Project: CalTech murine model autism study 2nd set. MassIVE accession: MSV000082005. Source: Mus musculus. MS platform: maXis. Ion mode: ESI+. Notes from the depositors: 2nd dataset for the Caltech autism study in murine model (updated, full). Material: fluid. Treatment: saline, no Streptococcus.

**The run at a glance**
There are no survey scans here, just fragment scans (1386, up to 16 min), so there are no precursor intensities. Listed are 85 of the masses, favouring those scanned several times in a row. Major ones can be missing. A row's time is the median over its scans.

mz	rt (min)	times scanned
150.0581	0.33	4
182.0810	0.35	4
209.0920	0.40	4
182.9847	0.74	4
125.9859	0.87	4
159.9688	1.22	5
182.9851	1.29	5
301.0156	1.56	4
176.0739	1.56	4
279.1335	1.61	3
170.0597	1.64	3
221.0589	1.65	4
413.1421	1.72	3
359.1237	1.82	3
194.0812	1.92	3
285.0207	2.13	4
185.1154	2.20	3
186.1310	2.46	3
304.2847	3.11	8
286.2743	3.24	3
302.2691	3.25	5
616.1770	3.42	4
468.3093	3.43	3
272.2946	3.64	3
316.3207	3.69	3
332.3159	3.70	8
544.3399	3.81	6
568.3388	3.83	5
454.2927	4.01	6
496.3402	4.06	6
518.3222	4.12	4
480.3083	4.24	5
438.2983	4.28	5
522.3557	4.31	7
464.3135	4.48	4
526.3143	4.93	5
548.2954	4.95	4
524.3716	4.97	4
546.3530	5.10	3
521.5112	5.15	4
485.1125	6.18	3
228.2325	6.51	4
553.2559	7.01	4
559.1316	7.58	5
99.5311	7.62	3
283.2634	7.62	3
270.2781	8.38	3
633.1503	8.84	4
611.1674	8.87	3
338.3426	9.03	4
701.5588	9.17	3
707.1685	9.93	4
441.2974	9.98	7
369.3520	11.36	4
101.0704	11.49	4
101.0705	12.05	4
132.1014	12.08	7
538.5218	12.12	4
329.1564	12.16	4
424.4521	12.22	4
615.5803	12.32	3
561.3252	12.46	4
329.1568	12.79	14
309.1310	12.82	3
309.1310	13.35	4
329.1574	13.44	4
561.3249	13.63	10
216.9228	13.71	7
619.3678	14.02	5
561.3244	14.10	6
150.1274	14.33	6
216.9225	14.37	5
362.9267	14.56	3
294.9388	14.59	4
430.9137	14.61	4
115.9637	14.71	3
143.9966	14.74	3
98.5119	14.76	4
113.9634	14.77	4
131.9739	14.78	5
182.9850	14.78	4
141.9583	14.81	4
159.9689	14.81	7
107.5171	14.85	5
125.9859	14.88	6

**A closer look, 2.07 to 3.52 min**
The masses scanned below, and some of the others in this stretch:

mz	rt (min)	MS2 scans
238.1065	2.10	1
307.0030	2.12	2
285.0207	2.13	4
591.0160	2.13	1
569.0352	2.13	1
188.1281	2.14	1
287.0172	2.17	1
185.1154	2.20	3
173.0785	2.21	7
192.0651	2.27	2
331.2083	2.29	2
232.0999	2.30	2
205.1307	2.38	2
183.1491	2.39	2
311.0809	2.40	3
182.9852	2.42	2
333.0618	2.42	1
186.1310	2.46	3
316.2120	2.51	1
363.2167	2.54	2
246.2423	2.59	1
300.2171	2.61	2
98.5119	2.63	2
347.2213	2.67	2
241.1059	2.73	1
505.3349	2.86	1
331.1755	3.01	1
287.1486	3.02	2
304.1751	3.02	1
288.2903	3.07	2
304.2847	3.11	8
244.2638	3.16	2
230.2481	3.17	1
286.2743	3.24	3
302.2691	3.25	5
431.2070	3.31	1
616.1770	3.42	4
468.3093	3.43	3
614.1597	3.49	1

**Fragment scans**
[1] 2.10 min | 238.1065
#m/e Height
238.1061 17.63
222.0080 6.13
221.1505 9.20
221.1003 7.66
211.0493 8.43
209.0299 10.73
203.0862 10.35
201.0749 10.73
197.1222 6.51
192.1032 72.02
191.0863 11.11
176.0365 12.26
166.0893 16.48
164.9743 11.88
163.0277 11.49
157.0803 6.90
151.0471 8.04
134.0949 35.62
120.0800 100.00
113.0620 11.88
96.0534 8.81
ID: C12H16NO4+; most likely C12H15NO4 as [M+H]+. No structure assigned. Confidence 0.88. Likely class: Carboxylic acids and derivatives.
Possible structures for C12H15NO4 [M+H]+ (probability): N-lactoyl-phenylalanine, CC(O)C(=O)NC(Cc1ccccc1)C(=O)O: 0.44 | 2-[(2-methoxyacetyl)amino]-3-phenylpropanoic acid, COCC(=O)NC(Cc1ccccc1)C(=O)O: 0.04 | not listed: 0.52
Assigned peaks: 120.0800 C8H10N+ | 163.0277 C8H5NO3+• | 192.1032 C11H14NO2+ | 238.1061 C12H16NO4+ precursor

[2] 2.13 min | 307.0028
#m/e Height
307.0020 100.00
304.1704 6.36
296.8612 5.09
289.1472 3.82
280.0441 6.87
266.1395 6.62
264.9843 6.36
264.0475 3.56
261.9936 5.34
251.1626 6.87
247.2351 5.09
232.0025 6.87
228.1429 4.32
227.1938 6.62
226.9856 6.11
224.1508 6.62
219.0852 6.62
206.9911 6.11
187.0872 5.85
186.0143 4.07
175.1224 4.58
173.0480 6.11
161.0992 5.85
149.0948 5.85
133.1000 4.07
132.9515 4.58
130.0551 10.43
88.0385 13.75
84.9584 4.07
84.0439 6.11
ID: Composition C10H9ClN4NaO2S+; not identified further. Another ion of the same compound would help confirm this.

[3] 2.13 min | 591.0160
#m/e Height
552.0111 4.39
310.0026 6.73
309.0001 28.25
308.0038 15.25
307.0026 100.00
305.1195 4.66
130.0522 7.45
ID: Composition C20H18Cl2N8NaO4S2+; not identified further. A better scan would help confirm this. Confidence 0.91.
Assigned peaks: 552.0111 C20H16Cl2N7O4S2+

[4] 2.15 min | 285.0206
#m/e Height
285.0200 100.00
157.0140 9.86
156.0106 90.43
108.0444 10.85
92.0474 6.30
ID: [M+H]+ of C10H9ClN4O2S; best candidate, uncertain: Sulfachloropyridazine, Nc1ccc(S(=O)(=O)Nc2ccc(Cl)nn2)cc1. Confidence 0.65.
Possible structures for C10H9ClN4O2S [M+H]+ (probability): Sulfachloropyridazine, Nc1ccc(S(=O)(=O)Nc2ccc(Cl)nn2)cc1: 0.65 | Sulfaclozine, Nc1ccc(S(=O)(=O)Nc2cncc(Cl)n2)cc1: 0.04 | not listed: 0.31
Assigned peaks: 108.0444 C6H6NO+ | 285.0200 C10H10ClN4O2S+ precursor

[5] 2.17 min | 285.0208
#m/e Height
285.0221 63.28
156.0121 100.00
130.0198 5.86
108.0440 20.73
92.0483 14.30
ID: [M+H]+ of C10H9ClN4O2S: Sulfachloropyridazine, Nc1ccc(S(=O)(=O)Nc2ccc(Cl)nn2)cc1, or an isomer much like it. A better scan would help confirm this. Confidence 0.92.
Possible structures for C10H9ClN4O2S [M+H]+ (probability): Sulfachloropyridazine, Nc1ccc(S(=O)(=O)Nc2ccc(Cl)nn2)cc1: 0.30 | Sulfaclozine, Nc1ccc(S(=O)(=O)Nc2cncc(Cl)n2)cc1: 0.14 | not listed: 0.56
Assigned peaks: 108.0440 C6H6NO+ | 156.0121 C6H6NO2S+ | 285.0221 C10H10ClN4O2S+ precursor

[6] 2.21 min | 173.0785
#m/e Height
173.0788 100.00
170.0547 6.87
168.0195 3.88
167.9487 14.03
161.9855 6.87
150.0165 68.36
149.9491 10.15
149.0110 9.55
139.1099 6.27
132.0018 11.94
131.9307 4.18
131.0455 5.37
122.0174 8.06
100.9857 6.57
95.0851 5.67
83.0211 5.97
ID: Best ion formula, uncertain: C6H14NaO4+. The call may need more than this one scan. Much of the strong signal is not assigned to this ion.

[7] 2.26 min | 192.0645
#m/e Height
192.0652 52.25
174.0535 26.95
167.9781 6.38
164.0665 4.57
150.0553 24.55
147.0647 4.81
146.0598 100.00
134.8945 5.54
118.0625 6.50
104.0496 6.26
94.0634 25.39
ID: C10H10NO3+; most likely C10H9NO3 as [M+H]+. No structure assigned. A better scan would help confirm this. Confidence 0.82.
Assigned peaks: 104.0496 C7H6N+ | 146.0598 C9H8NO+ | 150.0553 C8H8NO2+ | 192.0652 C10H10NO3+ precursor

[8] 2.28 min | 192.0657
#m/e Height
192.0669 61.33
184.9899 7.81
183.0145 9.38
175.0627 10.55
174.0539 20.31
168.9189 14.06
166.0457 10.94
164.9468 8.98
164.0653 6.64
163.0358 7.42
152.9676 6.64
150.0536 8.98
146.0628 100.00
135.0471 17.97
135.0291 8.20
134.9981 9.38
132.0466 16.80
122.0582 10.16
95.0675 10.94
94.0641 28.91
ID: C10H10NO3+; most likely C10H9NO3 as [M+H]+. No structure assigned.

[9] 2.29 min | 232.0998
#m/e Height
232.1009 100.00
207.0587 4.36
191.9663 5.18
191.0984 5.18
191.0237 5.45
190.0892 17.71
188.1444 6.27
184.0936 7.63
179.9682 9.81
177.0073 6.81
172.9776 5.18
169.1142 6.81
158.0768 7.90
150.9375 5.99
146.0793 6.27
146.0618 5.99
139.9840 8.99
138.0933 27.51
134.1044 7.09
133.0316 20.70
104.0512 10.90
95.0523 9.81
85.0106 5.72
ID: Best ion formula, uncertain: C10H18NO3S+. A better scan would help confirm this.

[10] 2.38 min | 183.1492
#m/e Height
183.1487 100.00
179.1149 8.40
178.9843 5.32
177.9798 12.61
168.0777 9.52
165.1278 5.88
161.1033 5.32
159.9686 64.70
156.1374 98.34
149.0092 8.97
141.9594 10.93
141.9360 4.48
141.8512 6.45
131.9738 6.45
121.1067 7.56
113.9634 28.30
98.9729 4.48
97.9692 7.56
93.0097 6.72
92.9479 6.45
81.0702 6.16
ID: Best ion formula, uncertain: C10H19N2O+.

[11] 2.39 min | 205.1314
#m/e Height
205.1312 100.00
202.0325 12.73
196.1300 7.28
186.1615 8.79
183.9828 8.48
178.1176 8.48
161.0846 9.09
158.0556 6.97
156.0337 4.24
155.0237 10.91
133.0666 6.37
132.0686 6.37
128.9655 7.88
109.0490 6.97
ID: Best ion formula, uncertain: C10H18N2NaO+. Another ion of the same compound would help confirm this.

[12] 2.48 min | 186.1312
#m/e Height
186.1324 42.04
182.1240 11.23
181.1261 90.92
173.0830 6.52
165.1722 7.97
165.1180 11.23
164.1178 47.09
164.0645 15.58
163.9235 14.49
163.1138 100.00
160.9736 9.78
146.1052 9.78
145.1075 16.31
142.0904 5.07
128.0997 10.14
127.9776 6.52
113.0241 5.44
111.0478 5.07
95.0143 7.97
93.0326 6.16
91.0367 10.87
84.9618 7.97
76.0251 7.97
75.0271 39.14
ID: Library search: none. No confident formula.

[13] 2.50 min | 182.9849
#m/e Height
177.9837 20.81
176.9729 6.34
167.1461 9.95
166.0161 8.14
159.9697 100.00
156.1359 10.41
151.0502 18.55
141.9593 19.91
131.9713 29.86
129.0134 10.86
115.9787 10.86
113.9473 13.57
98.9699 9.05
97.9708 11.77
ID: Reads as inorganic or metal-containing ion. Confidence 0.80.

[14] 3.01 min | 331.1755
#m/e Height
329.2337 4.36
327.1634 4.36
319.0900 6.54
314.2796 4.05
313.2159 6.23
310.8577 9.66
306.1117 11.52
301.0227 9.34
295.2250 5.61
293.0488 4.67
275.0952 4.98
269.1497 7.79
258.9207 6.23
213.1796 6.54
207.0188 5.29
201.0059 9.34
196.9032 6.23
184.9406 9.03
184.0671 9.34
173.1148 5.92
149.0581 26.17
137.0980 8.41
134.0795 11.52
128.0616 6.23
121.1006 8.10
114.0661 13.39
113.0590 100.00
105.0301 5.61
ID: Best ion formula, uncertain: C16H27O7+. Confidence 0.57.
Possible structures for C16H26O7 [M+H]+ (probability): Tetraethylene glycol dimethacrylate, C=C(C)C(=O)OCCOCCOCCOCCOC(=O)C(=C)C: 0.39 | not listed: 0.61
Assigned peaks: 113.0590 C6H9O2+ | 121.1006 C9H13+

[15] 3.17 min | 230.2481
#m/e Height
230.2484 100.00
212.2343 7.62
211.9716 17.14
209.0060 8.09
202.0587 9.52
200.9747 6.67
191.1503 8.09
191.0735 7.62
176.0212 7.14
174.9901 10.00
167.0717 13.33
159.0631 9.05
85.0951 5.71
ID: Best ion formula, uncertain: C14H32NO+.

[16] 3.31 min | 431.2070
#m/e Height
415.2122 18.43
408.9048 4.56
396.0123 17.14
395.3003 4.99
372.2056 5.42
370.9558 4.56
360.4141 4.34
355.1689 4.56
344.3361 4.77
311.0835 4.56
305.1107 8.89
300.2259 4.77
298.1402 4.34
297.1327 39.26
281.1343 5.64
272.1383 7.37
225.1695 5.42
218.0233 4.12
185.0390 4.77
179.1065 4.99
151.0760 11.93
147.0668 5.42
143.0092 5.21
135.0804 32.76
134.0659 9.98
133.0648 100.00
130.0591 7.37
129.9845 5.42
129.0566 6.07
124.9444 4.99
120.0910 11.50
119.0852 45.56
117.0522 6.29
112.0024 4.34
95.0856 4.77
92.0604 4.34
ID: Composition C24H31O7+; not identified further. Confidence 0.91.
Assigned peaks: 95.0856 C7H11+ | 119.0852 C9H11+ | 133.0648 C9H9O+ | 135.0804 C9H11O+ | 151.0760 C9H11O2+ | 179.1065 C11H15O2+ | 281.1343 C22H17+ | 297.1327 C15H21O6+

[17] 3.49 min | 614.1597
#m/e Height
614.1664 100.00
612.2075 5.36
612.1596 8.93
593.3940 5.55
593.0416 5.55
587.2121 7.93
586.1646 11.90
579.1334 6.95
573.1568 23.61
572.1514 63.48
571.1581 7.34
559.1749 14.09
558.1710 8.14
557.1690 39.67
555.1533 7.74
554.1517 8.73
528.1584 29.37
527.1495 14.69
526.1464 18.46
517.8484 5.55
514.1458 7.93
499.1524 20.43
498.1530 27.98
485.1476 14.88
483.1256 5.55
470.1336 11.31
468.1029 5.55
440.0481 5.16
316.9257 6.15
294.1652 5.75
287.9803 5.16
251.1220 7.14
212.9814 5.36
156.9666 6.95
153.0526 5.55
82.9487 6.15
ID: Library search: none. No confident formula. Precursor loses CO to 586.1646, C2H2O to 572.1514, C3H2O3 to 528.1584.

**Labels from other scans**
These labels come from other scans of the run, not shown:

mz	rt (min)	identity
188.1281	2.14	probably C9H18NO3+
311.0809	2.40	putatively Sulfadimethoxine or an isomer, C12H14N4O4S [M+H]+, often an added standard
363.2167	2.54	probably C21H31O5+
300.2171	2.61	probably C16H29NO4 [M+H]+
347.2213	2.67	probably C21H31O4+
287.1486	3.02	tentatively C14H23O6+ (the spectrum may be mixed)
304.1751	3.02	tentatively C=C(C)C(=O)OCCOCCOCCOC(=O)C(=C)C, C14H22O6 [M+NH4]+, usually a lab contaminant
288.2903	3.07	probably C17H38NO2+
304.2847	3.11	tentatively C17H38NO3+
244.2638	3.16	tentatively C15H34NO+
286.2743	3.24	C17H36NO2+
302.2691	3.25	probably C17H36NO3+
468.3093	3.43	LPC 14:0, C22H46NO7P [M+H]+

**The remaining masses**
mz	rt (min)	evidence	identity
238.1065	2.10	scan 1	probably C12H15NO4 [M+H]+
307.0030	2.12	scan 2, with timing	probably [M+Na]+ of the molecule that gives 285.0207 (likely Sulfachloropyridazine or an isomer), often an added standard
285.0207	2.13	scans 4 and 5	likely Sulfachloropyridazine or an isomer, C10H9ClN4O2S [M+H]+, often an added standard
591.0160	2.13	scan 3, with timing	probably [2M+Na]+ of the molecule that gives 285.0207 (likely Sulfachloropyridazine or an isomer), often an added standard
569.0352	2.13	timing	probably [2M+H]+ of the molecule that gives 285.0207 (likely Sulfachloropyridazine or an isomer), often an added standard
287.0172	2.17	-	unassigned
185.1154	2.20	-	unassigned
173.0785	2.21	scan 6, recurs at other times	tentatively C6H14NaO4+ (the spectrum may be mixed) (perhaps background, or a peak's tail)
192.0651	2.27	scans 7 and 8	probably C10H9NO3 [M+H]+
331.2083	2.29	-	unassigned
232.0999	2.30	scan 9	tentatively C10H18NO3S+
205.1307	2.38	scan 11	tentatively C10H18N2NaO+
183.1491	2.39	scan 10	tentatively C10H19N2O+
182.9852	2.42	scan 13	probably an inorganic or metal-containing ion
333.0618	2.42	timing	probably [M+Na]+ of the molecule that gives 311.0809 (putatively Sulfadimethoxine or an isomer), often an added standard
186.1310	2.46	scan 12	unassigned
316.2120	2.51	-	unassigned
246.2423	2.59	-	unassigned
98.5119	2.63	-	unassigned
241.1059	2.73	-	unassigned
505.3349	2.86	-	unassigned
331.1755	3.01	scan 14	tentatively C16H27O7+
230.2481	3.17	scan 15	tentatively C14H32NO+
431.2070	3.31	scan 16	C24H31O7+
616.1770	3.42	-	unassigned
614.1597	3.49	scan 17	unassigned

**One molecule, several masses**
- At 2.13 min, 4 masses probably come from one molecule, likely Sulfachloropyridazine or an isomer (C10H9ClN4O2S), often an added standard: 285.0207 [M+H]+, 307.0030 [M+Na]+, 569.0352 [2M+H]+ and 591.0160 [2M+Na]+.
- At 2.40 min, 2 masses probably come from one molecule, putatively Sulfadimethoxine or an isomer (C12H14N4O4S), often an added standard: 311.0809 [M+H]+ and 333.0618 [M+Na]+.